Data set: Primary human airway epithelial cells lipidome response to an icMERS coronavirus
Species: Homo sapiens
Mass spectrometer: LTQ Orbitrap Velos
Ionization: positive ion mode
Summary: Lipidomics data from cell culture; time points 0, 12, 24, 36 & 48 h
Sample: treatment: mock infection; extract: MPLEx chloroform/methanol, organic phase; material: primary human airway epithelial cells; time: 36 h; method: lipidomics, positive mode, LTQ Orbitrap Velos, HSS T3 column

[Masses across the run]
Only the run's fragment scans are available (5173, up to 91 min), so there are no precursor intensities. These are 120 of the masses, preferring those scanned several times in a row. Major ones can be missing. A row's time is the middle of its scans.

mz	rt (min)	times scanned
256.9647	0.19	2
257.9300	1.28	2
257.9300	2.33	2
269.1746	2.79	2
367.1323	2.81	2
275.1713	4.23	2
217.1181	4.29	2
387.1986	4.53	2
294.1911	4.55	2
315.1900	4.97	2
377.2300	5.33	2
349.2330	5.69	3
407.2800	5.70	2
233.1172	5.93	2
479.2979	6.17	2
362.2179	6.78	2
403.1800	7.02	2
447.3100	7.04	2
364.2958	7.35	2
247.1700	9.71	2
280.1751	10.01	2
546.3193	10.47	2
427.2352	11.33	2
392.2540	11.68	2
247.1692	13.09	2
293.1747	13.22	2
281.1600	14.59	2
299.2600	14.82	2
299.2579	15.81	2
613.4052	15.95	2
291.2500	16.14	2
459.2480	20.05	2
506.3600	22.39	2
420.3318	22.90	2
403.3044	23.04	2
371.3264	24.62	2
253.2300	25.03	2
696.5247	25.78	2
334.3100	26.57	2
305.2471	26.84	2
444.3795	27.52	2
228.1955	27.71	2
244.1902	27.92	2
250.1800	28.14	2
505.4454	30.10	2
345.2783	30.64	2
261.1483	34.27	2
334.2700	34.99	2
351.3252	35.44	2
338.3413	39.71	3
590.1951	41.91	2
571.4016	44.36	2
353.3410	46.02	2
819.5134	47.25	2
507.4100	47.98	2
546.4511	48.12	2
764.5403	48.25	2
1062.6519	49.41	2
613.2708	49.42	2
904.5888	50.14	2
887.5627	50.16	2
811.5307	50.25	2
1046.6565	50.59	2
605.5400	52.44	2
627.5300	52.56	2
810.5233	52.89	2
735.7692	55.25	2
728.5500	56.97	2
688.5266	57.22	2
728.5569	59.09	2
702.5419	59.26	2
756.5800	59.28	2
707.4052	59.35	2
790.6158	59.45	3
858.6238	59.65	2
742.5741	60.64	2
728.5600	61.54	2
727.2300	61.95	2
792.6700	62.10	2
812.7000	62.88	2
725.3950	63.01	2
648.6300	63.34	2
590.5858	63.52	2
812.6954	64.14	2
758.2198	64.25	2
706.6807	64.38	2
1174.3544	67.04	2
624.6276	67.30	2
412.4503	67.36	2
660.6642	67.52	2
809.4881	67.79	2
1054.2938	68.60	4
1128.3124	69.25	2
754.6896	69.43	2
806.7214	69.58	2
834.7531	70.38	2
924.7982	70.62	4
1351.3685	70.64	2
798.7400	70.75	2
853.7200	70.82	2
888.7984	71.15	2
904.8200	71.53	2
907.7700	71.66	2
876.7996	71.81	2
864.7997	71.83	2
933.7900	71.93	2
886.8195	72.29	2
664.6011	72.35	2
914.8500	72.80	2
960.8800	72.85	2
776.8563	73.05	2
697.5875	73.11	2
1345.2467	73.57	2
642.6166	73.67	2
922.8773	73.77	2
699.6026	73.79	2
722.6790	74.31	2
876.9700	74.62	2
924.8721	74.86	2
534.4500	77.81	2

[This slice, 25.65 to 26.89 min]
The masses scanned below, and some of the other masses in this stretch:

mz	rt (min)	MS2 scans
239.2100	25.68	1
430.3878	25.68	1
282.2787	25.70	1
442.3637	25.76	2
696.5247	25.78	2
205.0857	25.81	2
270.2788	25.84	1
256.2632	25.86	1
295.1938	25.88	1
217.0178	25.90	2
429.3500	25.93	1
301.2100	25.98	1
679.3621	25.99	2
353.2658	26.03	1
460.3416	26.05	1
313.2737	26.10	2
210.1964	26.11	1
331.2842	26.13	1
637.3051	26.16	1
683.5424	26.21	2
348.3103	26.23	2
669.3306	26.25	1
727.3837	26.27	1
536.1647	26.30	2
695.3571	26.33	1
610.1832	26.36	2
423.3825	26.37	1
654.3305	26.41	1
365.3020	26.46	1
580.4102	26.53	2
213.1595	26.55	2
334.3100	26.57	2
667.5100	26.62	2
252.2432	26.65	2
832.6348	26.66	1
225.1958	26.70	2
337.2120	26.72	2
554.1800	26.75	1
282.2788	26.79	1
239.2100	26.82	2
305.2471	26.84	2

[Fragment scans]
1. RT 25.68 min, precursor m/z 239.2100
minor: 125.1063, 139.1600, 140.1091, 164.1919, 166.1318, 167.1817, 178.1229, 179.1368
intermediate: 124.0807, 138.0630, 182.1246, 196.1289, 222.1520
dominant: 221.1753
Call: Ion formula probably C14H27N2O+. This scan alone may not settle the call. Much of the strong signal is not assigned to this ion.

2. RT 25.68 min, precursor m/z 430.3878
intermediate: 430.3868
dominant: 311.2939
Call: Ion formula C25H52NO4+; adduct and structure open. Estimated probability 0.99.
Possible structures for C25H52NO4 [M]+ (probability):
  bis(2-hydroxyethyl)-methyl-(2-octadecanoyloxyethyl)azanium, CCCCCCCCCCCCCCCCCC(=O)OCC[N+](C)(CCO)CCO (0.19)
  not listed (0.81)
Peak assignments:
  m/z 311.2939 C20H39O2+
  m/z 430.3868 precursor

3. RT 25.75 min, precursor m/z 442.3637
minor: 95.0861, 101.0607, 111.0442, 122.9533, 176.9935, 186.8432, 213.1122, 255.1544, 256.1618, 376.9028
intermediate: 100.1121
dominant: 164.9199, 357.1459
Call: Fragments with one fitting formula: 111.0442 C6H7O2+, 100.1121 C6H14N+, 95.0861 C7H11+. Formula: undetermined. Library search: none.

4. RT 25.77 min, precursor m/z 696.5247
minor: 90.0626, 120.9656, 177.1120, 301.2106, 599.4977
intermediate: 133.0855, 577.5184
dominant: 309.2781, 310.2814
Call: Ion formula C36H74NO11+; adduct and structure open. Much of the strong signal is not assigned to this ion.

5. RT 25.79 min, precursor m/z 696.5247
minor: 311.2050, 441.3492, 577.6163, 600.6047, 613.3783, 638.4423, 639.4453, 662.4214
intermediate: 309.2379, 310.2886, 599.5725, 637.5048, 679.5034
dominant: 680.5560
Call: Ion formula C36H74NO11+; adduct and structure open. This scan alone may not settle the call. Much of the strong signal is not assigned to this ion.

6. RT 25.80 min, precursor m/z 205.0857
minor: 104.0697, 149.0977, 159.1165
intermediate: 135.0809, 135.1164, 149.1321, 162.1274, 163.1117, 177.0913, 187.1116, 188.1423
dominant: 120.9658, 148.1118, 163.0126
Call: Ion formula probably C12H13O3+. The call may need more than this one scan.

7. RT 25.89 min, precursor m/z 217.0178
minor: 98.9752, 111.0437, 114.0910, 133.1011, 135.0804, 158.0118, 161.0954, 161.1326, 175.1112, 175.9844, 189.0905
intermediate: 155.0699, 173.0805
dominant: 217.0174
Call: Formula: undetermined. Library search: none.

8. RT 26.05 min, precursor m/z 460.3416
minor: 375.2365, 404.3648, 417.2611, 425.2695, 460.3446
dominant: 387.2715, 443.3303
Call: Ion formula probably C28H46NO4+. This scan alone may not settle the call. Much of the strong signal is not assigned to this ion.

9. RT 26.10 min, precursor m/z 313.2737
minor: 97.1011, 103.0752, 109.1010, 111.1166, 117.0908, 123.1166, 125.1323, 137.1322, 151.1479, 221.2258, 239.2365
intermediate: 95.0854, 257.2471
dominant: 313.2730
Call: Ion formula C19H37O3+; adduct and structure open. Estimated probability 1.00.
Peak assignments:
  m/z 95.0854 C7H11+
  m/z 97.1011 C7H13+
  m/z 103.0752 C5H11O2+
  m/z 109.1010 C8H13+
  m/z 111.1166 C8H15+
  m/z 117.0908 C6H13O2+
  m/z 123.1166 C9H15+
  m/z 125.1323 C9H17+
  m/z 137.1322 C10H17+
  m/z 151.1479 C11H19+
  m/z 221.2258 C16H29+ loss of C3H8O3
  m/z 239.2365 C16H31O+ loss of C3H6O2
  m/z 257.2471 C16H33O2+ loss of C3H4O
  m/z 313.2730 precursor

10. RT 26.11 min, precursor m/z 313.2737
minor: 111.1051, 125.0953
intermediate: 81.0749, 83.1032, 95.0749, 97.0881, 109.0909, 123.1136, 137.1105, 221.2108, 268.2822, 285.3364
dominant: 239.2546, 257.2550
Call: Ion formula C19H37O3+; adduct and structure open. This scan alone may not settle the call. Much of the strong signal is not assigned to this ion.

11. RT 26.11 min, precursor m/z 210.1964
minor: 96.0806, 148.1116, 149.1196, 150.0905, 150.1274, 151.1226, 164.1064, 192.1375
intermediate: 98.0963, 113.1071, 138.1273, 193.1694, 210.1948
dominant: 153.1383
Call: Likely formula C12H23N3 ([M+H]+, ion C12H24N3+). Estimated probability 0.85.
Peak assignments:
  m/z 96.0806 C6H10N+
  m/z 98.0963 C6H12N+
  m/z 113.1071 C6H13N2+ loss of C6H11N
  m/z 138.1273 C9H16N+ loss of C3H8N2
  m/z 153.1383 C9H17N2+ loss of C3H7N
  m/z 193.1694 C12H21N2+ loss of NH3
  m/z 210.1948 precursor

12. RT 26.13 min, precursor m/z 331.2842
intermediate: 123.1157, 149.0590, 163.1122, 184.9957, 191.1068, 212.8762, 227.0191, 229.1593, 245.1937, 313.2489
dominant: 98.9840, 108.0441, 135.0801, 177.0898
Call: Ion formula probably C19H39O4+. This ion alone may not settle the call.

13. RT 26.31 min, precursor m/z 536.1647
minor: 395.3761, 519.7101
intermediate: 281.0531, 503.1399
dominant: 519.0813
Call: Likely siloxane background ion. This scan alone may not settle the call. Estimated probability 0.93.

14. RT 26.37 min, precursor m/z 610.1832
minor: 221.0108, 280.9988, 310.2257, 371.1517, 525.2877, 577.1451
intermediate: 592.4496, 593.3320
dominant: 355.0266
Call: Likely siloxane background ion. This scan alone may not settle the call. Estimated probability 0.93.

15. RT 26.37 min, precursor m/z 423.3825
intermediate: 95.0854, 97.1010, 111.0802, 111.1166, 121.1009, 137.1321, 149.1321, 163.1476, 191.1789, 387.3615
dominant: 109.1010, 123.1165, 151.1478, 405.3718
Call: Ion formula C27H51O3+; adduct and structure open. Estimated probability 0.93.
Peak assignments:
  m/z 95.0854 C7H11+
  m/z 97.1010 C7H13+
  m/z 109.1010 C8H13+
  m/z 111.0802 C7H11O+
  m/z 111.1166 C8H15+
  m/z 121.1009 C9H13+
  m/z 123.1165 C9H15+
  m/z 137.1321 C10H17+
  m/z 149.1321 C11H17+
  m/z 151.1478 C11H19+
  m/z 163.1476 C12H19+
  m/z 191.1789 C14H23+
  m/z 387.3615 C27H47O+ loss of 2 H2O
  m/z 405.3718 C27H49O2+ loss of H2O

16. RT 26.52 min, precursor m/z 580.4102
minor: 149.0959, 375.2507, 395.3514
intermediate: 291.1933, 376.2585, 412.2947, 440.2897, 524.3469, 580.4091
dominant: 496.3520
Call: Ion formula probably C35H54N3O4+. Estimated probability 0.61.
Peak assignments:
  m/z 376.2585 C21H34N3O3+
  m/z 412.2947 C25H38N3O2+
  m/z 440.2897 C26H38N3O3+
  m/z 496.3520 C30H46N3O3+ loss of C5H8O
  m/z 524.3469 C31H46N3O4+ loss of C4H8
  m/z 580.4091 precursor

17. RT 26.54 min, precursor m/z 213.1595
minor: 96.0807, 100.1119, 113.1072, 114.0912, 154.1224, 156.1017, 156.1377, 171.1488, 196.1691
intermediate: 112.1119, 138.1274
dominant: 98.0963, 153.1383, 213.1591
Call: Ion formula C11H21N2O2+; adduct and structure open. Estimated probability 0.99.
Peak assignments:
  m/z 96.0807 C6H10N+
  m/z 98.0963 C6H12N+
  m/z 112.1119 C7H14N+
  m/z 138.1274 C9H16N+ loss of C2H5NO2
  m/z 153.1383 C9H17N2+ loss of C2H4O2
  m/z 213.1591 precursor

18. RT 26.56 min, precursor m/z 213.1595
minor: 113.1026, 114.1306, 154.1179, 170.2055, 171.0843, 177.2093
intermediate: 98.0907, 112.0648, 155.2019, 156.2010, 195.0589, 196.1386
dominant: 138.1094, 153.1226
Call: Ion formula C11H21N2O2+; adduct and structure open. This scan alone may not settle the call. Much of the strong signal is not assigned to this ion.

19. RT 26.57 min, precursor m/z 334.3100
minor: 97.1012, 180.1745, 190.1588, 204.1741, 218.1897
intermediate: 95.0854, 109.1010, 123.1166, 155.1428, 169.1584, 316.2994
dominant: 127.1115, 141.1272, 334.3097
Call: Ion formula C22H40NO+; adduct and structure open. Estimated probability 0.98.
Peak assignments:
  m/z 95.0854 C7H11+
  m/z 97.1012 C7H13+
  m/z 109.1010 C8H13+
  m/z 123.1166 C9H15+
  m/z 127.1115 C8H15O+
  m/z 141.1272 C9H17O+
  m/z 155.1428 C10H19O+
  m/z 169.1584 C11H21O+
  m/z 180.1745 C12H22N+
  m/z 190.1588 C13H20N+
  m/z 204.1741 C14H22N+
  m/z 218.1897 C15H24N+
  m/z 316.2994 C22H38N+ loss of H2O
  m/z 334.3097 precursor

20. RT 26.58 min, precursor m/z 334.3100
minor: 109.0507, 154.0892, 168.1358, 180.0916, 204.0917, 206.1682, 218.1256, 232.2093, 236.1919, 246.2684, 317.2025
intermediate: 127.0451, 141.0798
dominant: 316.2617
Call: Ion formula C22H40NO+; adduct and structure open. This scan alone may not settle the call. Much of the strong signal is not assigned to this ion.

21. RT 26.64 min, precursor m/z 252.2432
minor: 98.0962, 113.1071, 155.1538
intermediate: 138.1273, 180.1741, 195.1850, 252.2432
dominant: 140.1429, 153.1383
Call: Likely formula C15H29N3 ([M+H]+, ion C15H30N3+). Estimated probability 0.98.
Peak assignments:
  m/z 98.0962 C6H12N+
  m/z 138.1273 C9H16N+
  m/z 140.1429 C9H18N+
  m/z 153.1383 C9H17N2+ loss of C6H13N
  m/z 155.1538 C9H19N2+ loss of C6H11N
  m/z 180.1741 C12H22N+ loss of C3H8N2
  m/z 195.1850 C12H23N2+ loss of C3H7N
  m/z 252.2432 precursor

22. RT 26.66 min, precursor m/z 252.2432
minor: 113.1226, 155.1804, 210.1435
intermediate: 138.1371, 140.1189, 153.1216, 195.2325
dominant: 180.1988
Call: Ion formula C15H30N3+; adduct and structure open. This scan alone may not settle the call. Much of the strong signal is not assigned to this ion.

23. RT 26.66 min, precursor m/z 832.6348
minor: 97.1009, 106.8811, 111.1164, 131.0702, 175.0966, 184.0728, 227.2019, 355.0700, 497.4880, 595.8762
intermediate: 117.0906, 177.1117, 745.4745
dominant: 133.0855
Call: Likely formula C42H86O14 ([M+NH4]+, ion C42H90NO14+). Estimated probability 0.89.
Possible structures for C42H86O14 [M+NH4]+ (probability):
  CCCCCCCCCCCCCCCCOCCOCCOCCOCCOCCOCCOCCOCCOCCOCCOCCOCCOCCO (0.55)
  not listed (0.45)
Peak assignments:
  m/z 97.1009 C7H13+
  m/z 111.1164 C8H15+
  m/z 117.0906 C6H13O2+
  m/z 131.0702 C6H11O3+
  m/z 133.0855 C6H13O3+
  m/z 175.0966 C8H15O4+
  m/z 177.1117 C8H17O4+

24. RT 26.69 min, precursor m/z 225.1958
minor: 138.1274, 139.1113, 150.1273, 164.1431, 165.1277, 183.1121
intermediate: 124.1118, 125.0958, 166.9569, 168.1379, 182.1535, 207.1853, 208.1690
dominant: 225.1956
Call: Likely formula C13H24N2O ([M+H]+, ion C13H25N2O+). Estimated probability 0.78.
Peak assignments:
  m/z 124.1118 C8H14N+
  m/z 125.0958 C8H13O+
  m/z 138.1274 C9H16N+ loss of C4H9NO
  m/z 139.1113 C9H15O+ loss of C4H10N2
  m/z 150.1273 C10H16N+ loss of C3H9NO
  m/z 164.1431 C11H18N+ loss of C2H7NO
  m/z 165.1277 C11H17O+ loss of C2H8N2
  m/z 168.1379 C10H18NO+ loss of C3H7N
  m/z 182.1535 C11H20NO+ loss of C2H5N
  m/z 207.1853 C13H23N2+ loss of H2O
  m/z 208.1690 C13H22NO+ loss of NH3
  m/z 225.1956 precursor

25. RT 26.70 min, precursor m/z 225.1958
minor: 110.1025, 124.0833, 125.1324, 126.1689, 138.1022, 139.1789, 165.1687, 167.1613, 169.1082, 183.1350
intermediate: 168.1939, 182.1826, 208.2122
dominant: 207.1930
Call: Ion formula C13H25N2O+; adduct and structure open. This scan alone may not settle the call. Much of the strong signal is not assigned to this ion.

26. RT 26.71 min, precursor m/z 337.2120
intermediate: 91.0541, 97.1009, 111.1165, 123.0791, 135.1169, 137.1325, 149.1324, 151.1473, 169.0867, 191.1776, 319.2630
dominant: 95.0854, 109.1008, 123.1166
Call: Ion formula C18H29N2O4+; adduct and structure open. Estimated probability 0.95.
Peak assignments:
  m/z 91.0541 C7H7+
  m/z 95.0854 C7H11+
  m/z 97.1009 C7H13+
  m/z 109.1008 C8H13+
  m/z 111.1165 C8H15+
  m/z 123.1166 C9H15+
  m/z 135.1169 C10H15+
  m/z 137.1325 C10H17+
  m/z 149.1324 C11H17+
  m/z 151.1473 C11H19+

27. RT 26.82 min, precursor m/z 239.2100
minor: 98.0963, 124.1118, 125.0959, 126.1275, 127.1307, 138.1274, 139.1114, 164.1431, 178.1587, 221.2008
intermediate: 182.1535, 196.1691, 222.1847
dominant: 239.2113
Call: Ion formula C14H27N2O+; adduct and structure open. Estimated probability 0.95.
Peak assignments:
  m/z 98.0963 C6H12N+
  m/z 124.1118 C8H14N+
  m/z 125.0959 C8H13O+
  m/z 126.1275 C8H16N+
  m/z 138.1274 C9H16N+
  m/z 139.1114 C9H15O+
  m/z 164.1431 C11H18N+ loss of C3H9NO
  m/z 178.1587 C12H20N+ loss of C2H7NO
  m/z 182.1535 C11H20NO+ loss of C3H7N
  m/z 196.1691 C12H22NO+ loss of C2H5N
  m/z 221.2008 C14H25N2+ loss of H2O
  m/z 222.1847 C14H24NO+ loss of NH3
  m/z 239.2113 precursor

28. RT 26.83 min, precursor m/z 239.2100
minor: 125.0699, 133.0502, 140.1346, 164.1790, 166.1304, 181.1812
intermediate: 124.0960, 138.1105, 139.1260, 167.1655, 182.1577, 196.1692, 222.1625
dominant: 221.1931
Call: Ion formula C14H27N2O+; adduct and structure open. This scan alone may not settle the call. Much of the strong signal is not assigned to this ion.

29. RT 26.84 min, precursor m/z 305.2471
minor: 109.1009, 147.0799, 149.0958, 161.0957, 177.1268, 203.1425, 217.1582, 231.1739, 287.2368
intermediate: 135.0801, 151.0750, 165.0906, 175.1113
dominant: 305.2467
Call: Ion formula C20H33O2+; adduct and structure open. Estimated probability 1.00.
Peak assignments:
  m/z 109.1009 C8H13+
  m/z 135.0801 C9H11O+
  m/z 147.0799 C10H11O+
  m/z 149.0958 C10H13O+
  m/z 151.0750 C9H11O2+
  m/z 161.0957 C11H13O+
  m/z 165.0906 C10H13O2+
  m/z 175.1113 C12H15O+
  m/z 177.1268 C12H17O+
  m/z 203.1425 C14H19O+
  m/z 217.1582 C15H21O+ loss of C5H12O
  m/z 231.1739 C16H23O+ loss of C4H10O
  m/z 287.2368 C20H31O+ loss of H2O
  m/z 305.2467 precursor

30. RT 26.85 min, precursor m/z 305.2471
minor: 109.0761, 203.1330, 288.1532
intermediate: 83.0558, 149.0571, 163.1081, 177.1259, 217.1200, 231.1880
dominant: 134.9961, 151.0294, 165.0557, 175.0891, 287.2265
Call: Ion formula C20H33O2+; adduct and structure open. This scan alone may not settle the call. Much of the strong signal is not assigned to this ion.

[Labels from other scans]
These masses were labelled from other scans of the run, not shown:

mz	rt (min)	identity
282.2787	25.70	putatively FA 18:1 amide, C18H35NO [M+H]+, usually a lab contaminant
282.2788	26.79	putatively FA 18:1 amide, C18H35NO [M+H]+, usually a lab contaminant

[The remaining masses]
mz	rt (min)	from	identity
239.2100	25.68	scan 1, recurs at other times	tentatively C14H27N2O+ (the spectrum may be mixed) (perhaps background, or a peak's tail)
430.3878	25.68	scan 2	C25H52NO4+
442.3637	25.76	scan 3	no label
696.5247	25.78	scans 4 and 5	probably C36H74NO11+ (the spectrum may be mixed)
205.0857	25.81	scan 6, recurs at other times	tentatively C12H13O3+ (perhaps background, or a peak's tail)
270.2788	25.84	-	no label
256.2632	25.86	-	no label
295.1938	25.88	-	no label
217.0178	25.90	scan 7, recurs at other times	no label (perhaps background, or a peak's tail)
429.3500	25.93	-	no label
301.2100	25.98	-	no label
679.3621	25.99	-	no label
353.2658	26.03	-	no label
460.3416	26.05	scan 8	tentatively C28H46NO4+ (the spectrum may be mixed)
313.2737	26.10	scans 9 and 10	C19H37O3+
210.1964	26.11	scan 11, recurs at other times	probably C12H23N3 [M+H]+ (perhaps background, or a peak's tail)
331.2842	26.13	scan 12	tentatively C19H39O4+
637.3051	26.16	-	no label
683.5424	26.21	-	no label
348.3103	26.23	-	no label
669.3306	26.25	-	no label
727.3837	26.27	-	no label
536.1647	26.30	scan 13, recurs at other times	probably a siloxane background ion (perhaps background, or a peak's tail)
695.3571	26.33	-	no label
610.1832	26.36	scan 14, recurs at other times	probably a siloxane background ion (perhaps background, or a peak's tail)
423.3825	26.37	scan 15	C27H51O3+
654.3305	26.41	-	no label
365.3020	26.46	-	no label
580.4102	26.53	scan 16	tentatively C35H54N3O4+
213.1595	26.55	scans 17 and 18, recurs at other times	C11H21N2O2+ (perhaps background, or a peak's tail)
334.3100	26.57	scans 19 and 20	C22H40NO+
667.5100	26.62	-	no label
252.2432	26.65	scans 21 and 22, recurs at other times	probably C15H29N3 [M+H]+ (perhaps background, or a peak's tail)
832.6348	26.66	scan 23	probably C42H86O14 [M+NH4]+
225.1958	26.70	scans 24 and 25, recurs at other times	probably C13H24N2O [M+H]+ (perhaps background, or a peak's tail)
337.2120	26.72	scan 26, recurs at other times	C18H29N2O4+ (perhaps background, or a peak's tail)
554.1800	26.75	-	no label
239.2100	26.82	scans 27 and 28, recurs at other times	C14H27N2O+ (perhaps background, or a peak's tail)
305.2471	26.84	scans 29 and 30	C20H33O2+